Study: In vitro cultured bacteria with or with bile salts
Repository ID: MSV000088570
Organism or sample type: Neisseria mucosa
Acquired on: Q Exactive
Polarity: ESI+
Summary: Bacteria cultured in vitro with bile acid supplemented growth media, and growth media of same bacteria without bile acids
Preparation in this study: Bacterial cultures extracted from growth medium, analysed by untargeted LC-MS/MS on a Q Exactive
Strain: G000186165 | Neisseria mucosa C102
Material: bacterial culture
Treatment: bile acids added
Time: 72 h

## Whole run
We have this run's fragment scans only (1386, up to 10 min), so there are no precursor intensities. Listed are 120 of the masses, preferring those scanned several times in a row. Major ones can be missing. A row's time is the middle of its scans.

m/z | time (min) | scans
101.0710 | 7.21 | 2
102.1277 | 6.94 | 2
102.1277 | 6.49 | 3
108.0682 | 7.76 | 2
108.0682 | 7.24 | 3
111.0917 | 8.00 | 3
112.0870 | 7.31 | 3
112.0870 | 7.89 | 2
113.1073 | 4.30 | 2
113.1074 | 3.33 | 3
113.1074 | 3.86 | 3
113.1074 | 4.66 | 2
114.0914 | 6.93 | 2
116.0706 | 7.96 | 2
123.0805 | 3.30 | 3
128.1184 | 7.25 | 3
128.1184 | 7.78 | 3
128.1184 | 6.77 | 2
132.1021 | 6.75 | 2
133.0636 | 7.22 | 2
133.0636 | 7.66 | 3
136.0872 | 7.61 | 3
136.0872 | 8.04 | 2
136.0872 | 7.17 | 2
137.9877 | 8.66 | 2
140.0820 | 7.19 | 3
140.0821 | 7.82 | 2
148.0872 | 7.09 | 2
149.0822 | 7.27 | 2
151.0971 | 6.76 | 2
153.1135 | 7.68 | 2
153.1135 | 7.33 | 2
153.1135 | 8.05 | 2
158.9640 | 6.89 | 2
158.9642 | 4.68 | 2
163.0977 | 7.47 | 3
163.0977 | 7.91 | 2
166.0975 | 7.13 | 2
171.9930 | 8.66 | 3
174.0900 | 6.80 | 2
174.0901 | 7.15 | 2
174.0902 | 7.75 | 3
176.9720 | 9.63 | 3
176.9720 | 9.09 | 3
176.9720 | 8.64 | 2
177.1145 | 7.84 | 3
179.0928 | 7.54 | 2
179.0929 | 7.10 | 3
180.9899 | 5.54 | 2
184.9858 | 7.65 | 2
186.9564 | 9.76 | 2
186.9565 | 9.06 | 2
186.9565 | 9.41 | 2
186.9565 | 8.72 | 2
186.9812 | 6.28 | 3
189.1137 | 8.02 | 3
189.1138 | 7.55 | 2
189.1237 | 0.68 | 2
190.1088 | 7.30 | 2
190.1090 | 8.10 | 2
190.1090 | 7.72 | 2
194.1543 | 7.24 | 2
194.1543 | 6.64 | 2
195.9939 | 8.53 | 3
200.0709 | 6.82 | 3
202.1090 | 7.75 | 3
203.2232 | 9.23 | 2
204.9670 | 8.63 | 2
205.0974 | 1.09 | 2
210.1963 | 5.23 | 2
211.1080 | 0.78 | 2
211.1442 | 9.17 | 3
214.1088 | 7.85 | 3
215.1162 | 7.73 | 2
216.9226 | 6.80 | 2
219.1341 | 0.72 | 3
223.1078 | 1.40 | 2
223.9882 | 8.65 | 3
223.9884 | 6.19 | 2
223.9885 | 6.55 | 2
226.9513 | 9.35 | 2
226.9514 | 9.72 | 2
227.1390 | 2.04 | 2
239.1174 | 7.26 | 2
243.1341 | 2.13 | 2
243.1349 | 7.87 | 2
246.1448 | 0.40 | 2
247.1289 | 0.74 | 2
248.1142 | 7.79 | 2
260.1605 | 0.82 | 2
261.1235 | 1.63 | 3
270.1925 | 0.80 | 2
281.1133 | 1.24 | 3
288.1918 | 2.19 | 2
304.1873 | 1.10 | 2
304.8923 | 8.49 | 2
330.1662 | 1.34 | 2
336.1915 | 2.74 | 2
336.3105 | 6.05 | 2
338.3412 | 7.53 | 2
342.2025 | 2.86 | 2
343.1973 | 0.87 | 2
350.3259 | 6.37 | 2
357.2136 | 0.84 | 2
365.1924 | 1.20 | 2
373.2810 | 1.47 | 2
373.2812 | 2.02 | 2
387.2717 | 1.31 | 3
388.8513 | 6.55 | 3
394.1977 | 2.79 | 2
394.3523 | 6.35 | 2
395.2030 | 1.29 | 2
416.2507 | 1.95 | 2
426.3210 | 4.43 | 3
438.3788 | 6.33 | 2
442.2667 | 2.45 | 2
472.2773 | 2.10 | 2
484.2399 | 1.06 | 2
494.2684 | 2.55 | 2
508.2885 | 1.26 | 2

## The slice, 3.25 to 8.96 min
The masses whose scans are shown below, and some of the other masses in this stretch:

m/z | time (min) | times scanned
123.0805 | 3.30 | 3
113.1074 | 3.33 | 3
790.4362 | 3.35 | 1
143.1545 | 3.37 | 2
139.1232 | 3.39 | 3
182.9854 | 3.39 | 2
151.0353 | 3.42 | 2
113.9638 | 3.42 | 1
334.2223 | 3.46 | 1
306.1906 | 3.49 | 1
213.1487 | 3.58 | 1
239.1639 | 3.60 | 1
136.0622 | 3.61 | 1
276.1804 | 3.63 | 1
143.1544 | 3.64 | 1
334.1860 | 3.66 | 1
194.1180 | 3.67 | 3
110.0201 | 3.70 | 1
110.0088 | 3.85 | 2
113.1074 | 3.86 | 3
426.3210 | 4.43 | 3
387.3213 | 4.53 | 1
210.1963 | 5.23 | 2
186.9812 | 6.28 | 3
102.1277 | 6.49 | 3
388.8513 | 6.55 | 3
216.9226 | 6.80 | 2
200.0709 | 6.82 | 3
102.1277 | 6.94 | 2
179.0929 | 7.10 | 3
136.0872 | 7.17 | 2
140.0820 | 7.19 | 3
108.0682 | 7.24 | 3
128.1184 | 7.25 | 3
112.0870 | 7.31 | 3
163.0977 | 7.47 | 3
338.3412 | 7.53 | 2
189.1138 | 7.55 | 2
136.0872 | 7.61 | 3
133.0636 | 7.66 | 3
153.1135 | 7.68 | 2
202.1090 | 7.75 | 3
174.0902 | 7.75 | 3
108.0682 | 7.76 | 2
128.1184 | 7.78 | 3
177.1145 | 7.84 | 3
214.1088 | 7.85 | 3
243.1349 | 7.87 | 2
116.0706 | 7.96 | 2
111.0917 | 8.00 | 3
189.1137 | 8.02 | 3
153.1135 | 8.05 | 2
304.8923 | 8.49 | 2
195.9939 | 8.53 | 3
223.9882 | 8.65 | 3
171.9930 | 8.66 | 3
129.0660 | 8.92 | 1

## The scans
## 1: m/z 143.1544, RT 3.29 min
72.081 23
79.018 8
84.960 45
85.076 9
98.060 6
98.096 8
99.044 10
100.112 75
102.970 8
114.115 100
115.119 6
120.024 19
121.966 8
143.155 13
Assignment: C8H19N2+; most likely C8H18N2 as [M+H]+. No structure assigned.
Annotated peaks:
- m/z 72.081 C4H10N+
- m/z 85.076 C4H9N2+
- m/z 98.096 C6H12N+
- m/z 100.112 C6H14N+
- m/z 143.155 C8H19N2+ precursor

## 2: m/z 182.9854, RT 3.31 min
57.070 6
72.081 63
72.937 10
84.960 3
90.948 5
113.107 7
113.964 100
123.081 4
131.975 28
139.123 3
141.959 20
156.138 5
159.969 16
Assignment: Likely iron adduct ion: FeC5H7N2O2+.

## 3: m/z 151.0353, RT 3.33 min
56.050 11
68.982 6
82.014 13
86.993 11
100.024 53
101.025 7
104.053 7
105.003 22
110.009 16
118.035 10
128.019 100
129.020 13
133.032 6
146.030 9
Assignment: Likely magnesium adduct ion: MgC5H7N2O2+.

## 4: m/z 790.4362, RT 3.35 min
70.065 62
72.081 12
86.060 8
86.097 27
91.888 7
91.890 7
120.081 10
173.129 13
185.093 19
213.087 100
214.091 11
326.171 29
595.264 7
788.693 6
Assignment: C38H60N7O11+; most likely C38H59N7O11 as [M+H]+. No structure assigned.
Annotated peaks:
- m/z 70.065 C4H8N+
- m/z 72.081 C4H10N+
- m/z 86.060 C4H8NO+
- m/z 86.097 C5H12N+
- m/z 120.081 C8H10N+
- m/z 173.129 C8H17N2O2+
- m/z 185.093 C8H13N2O3+
- m/z 213.087 C9H13N2O4+
- m/z 595.264 C27H39N4O11+

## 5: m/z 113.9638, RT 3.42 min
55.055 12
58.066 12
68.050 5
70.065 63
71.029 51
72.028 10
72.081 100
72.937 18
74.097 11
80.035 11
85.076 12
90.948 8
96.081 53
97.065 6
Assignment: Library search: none. No confident formula.

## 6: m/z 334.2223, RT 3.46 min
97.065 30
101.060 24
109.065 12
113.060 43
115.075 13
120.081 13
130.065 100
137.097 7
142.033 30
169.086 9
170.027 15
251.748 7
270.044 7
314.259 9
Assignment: Best ion formula, uncertain: C16H32NO6+.
Annotated peaks:
- m/z 97.065 C6H9O+
- m/z 101.060 C5H9O2+
- m/z 109.065 C7H9O+
- m/z 113.060 C6H9O2+
- m/z 115.075 C6H11O2+
- m/z 137.097 C9H13O+
- m/z 169.086 C9H13O3+

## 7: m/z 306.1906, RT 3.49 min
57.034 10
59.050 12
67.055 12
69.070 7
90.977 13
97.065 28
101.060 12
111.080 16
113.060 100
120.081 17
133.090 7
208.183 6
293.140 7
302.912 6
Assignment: C14H28NO6+; most likely C14H24O6 as [M+NH4]+. No structure assigned.
Annotated peaks:
- m/z 57.034 C3H5O+
- m/z 59.050 C3H7O+
- m/z 67.055 C5H7+
- m/z 69.070 C5H9+
- m/z 97.065 C6H9O+
- m/z 101.060 C5H9O2+
- m/z 111.080 C7H11O+
- m/z 113.060 C6H9O2+

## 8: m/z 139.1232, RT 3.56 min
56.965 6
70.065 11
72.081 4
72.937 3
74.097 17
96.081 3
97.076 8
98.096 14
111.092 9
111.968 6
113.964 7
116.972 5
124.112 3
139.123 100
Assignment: Best ion formula, uncertain: C8H15N2+. This scan alone may not settle the call.
Annotated peaks:
- m/z 70.065 C4H8N+
- m/z 72.081 C4H10N+
- m/z 74.097 C4H12N+
- m/z 96.081 C6H10N+
- m/z 97.076 C5H9N2+
- m/z 98.096 C6H12N+
- m/z 111.092 C6H11N2+
- m/z 139.123 C8H15N2+ precursor

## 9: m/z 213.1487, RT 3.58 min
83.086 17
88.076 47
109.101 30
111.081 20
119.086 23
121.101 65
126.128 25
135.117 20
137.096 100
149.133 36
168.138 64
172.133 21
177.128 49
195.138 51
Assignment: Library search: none. No confident formula. Mass differences fit H2O to 195.138, 2 H2O to 177.128, CH2O2 + H2O to 149.133. Fragments with one fitting formula: 168.138 C10H18NO+, 149.133 C11H17+, 137.096 C9H13O+, 135.117 C10H15+, 121.101 C9H13+, 111.081 C7H11O+, 109.101 C8H13+, 83.086 C6H11+.

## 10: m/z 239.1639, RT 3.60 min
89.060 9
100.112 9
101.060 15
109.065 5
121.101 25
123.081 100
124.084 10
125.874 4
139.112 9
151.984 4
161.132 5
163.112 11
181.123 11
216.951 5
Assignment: C14H23O3+; most likely C14H22O3 as [M+H]+. No structure assigned.
Annotated peaks:
- m/z 101.060 C5H9O2+
- m/z 109.065 C7H9O+
- m/z 121.101 C9H13+
- m/z 123.081 C8H11O+
- m/z 139.112 C9H15O+
- m/z 161.132 C12H17+
- m/z 163.112 C11H15O+
- m/z 181.123 C11H17O2+

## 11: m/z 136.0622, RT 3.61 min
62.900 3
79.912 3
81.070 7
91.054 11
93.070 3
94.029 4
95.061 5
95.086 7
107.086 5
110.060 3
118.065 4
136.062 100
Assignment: Best ion formula, uncertain: C5H6N5+.

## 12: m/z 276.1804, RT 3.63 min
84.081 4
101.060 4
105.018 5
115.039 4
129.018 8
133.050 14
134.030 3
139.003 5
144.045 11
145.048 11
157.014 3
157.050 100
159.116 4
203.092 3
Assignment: Best ion formula, uncertain: C13H26NO5+. This scan alone may not settle the call. Much of the strong signal is not assigned to this ion.

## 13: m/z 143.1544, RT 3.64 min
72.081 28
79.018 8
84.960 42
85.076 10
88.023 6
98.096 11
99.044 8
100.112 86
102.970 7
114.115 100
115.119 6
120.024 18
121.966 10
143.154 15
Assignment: C8H19N2+; most likely C8H18N2 as [M+H]+. No structure assigned.
Annotated peaks:
- m/z 72.081 C4H10N+
- m/z 85.076 C4H9N2+
- m/z 98.096 C6H12N+
- m/z 100.112 C6H14N+
- m/z 143.154 C8H19N2+ precursor

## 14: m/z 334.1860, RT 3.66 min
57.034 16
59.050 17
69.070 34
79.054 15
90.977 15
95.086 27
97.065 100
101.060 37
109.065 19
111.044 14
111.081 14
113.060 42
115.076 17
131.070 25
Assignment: C15H28NO7+; most likely C15H24O7 as [M+NH4]+. No structure assigned.
Annotated peaks:
- m/z 57.034 C3H5O+
- m/z 59.050 C3H7O+
- m/z 69.070 C5H9+
- m/z 79.054 C6H7+
- m/z 95.086 C7H11+
- m/z 97.065 C6H9O+
- m/z 101.060 C5H9O2+
- m/z 109.065 C7H9O+
- m/z 111.044 C6H7O2+
- m/z 111.081 C7H11O+
- m/z 113.060 C6H9O2+
- m/z 115.076 C6H11O2+
- m/z 131.070 C6H11O3+
Ranked candidates for C15H24O7 [M+NH4]+:
- CC1(C)OCC(C2OC(C)(C)OC2C2OC(C)(C)OC2=O)O1, p=11%
- other, p=89%

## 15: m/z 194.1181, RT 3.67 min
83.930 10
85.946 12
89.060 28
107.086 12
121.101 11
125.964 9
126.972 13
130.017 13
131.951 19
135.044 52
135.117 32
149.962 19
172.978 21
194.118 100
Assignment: C11H16NO2+; most likely C11H15NO2 as [M+H]+. No structure assigned. This scan alone may not settle the call.
Annotated peaks:
- m/z 107.086 C8H11+
- m/z 121.101 C9H13+
- m/z 135.044 C8H7O2+
- m/z 135.117 C10H15+
- m/z 194.118 C11H16NO2+ precursor
Ranked candidates for C11H15NO2 [M+H]+:
- 1,3-Benzodioxolylbutanamine, CCC(N)Cc1ccc2c(c1)OCO2, p=10%
- CNC(C)Cc1cccc(C(=O)O)c1 (in silico), p=3%
- CC(N)CCc1ccc2cc1OCO2, p=3%
- other, p=84%

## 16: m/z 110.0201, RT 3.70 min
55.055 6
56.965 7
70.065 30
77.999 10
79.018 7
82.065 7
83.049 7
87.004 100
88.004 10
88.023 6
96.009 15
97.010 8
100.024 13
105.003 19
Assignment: Reads as inorganic or metal-containing ion.

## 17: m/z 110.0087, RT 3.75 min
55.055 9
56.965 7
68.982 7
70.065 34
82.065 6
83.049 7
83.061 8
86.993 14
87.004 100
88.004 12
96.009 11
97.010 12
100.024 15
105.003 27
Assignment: Likely magnesium adduct ion: MgC3H4NO2+.

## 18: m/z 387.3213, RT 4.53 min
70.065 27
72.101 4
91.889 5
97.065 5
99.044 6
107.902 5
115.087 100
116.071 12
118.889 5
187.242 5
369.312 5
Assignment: [M+H]+ of C21H42N2O4; a weak lead is 3-hydroxyhexadecanoyl ornithine, CCCCCCCCCCCCCC(O)CC(=O)NC(CCCN)C(=O)O or something close to it. Class: Carboxylic acids and derivatives.
Annotated peaks:
- m/z 70.065 C4H8N+
- m/z 97.065 C6H9O+
- m/z 99.044 C5H7O2+
- m/z 115.087 C5H11N2O+
- m/z 116.071 C5H10NO2+
- m/z 369.312 C21H41N2O3+

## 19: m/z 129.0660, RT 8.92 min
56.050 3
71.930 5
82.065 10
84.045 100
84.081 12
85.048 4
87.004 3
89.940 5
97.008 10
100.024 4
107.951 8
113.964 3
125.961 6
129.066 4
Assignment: The ion is C5H9N2O2+.
Annotated peaks:
- m/z 84.045 C4H6NO+
- m/z 129.066 C5H9N2O2+ precursor

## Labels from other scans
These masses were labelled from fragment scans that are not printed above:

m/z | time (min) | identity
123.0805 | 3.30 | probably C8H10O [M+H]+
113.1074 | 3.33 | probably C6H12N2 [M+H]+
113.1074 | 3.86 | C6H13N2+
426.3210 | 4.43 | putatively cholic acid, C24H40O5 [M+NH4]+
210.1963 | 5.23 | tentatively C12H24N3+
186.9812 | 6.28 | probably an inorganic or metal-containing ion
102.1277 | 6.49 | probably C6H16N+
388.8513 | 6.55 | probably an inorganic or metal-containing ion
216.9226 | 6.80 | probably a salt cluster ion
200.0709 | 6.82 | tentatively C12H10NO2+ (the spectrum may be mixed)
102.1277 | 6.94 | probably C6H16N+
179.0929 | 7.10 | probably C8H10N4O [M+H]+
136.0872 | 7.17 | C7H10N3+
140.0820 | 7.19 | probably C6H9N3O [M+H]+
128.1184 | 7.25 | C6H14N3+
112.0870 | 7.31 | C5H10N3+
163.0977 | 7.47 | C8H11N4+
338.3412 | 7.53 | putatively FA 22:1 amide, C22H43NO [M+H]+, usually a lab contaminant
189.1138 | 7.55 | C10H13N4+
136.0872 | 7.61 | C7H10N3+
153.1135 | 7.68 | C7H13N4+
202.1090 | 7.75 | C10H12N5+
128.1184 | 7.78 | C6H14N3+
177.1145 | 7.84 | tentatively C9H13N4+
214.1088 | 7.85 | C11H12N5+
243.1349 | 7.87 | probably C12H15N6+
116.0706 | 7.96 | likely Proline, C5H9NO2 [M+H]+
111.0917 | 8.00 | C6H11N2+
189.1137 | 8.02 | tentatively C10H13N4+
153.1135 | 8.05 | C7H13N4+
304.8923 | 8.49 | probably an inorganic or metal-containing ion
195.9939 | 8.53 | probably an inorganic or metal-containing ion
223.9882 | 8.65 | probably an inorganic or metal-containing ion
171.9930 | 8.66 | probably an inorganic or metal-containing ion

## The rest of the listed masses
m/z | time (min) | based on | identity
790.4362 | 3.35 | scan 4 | probably C38H59N7O11 [M+H]+
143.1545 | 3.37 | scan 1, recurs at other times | probably C8H18N2 [M+H]+ (perhaps background, or a peak's tail)
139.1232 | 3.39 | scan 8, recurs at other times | tentatively C8H15N2+ (perhaps background, or a peak's tail)
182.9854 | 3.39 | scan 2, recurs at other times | probably an iron adduct ion (perhaps background, or a peak's tail)
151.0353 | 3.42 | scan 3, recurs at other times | probably a magnesium adduct ion (perhaps background, or a peak's tail)
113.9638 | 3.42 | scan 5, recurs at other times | unlabelled (perhaps background, or a peak's tail)
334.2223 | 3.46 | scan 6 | tentatively C16H32NO6+
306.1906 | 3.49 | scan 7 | probably C14H24O6 [M+NH4]+
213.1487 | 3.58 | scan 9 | unlabelled
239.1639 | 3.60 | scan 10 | probably C14H22O3 [M+H]+
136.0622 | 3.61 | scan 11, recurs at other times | tentatively C5H6N5+ (perhaps background, or a peak's tail)
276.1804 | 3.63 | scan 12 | tentatively C13H26NO5+ (the spectrum may be mixed)
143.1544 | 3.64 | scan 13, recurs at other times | probably C8H18N2 [M+H]+ (perhaps background, or a peak's tail)
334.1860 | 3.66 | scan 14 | probably C15H24O7 [M+NH4]+
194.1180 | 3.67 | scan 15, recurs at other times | probably C11H15NO2 [M+H]+ (perhaps background, or a peak's tail)
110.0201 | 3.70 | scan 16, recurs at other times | probably an inorganic or metal-containing ion (perhaps background, or a peak's tail)
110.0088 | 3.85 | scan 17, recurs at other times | probably a magnesium adduct ion (perhaps background, or a peak's tail)
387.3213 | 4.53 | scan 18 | tentatively 3-hydroxyhexadecanoyl ornithine or an isomer, C21H42N2O4 [M+H]+
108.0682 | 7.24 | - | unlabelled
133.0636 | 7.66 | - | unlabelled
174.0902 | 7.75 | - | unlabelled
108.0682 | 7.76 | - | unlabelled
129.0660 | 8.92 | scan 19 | C5H9N2O2+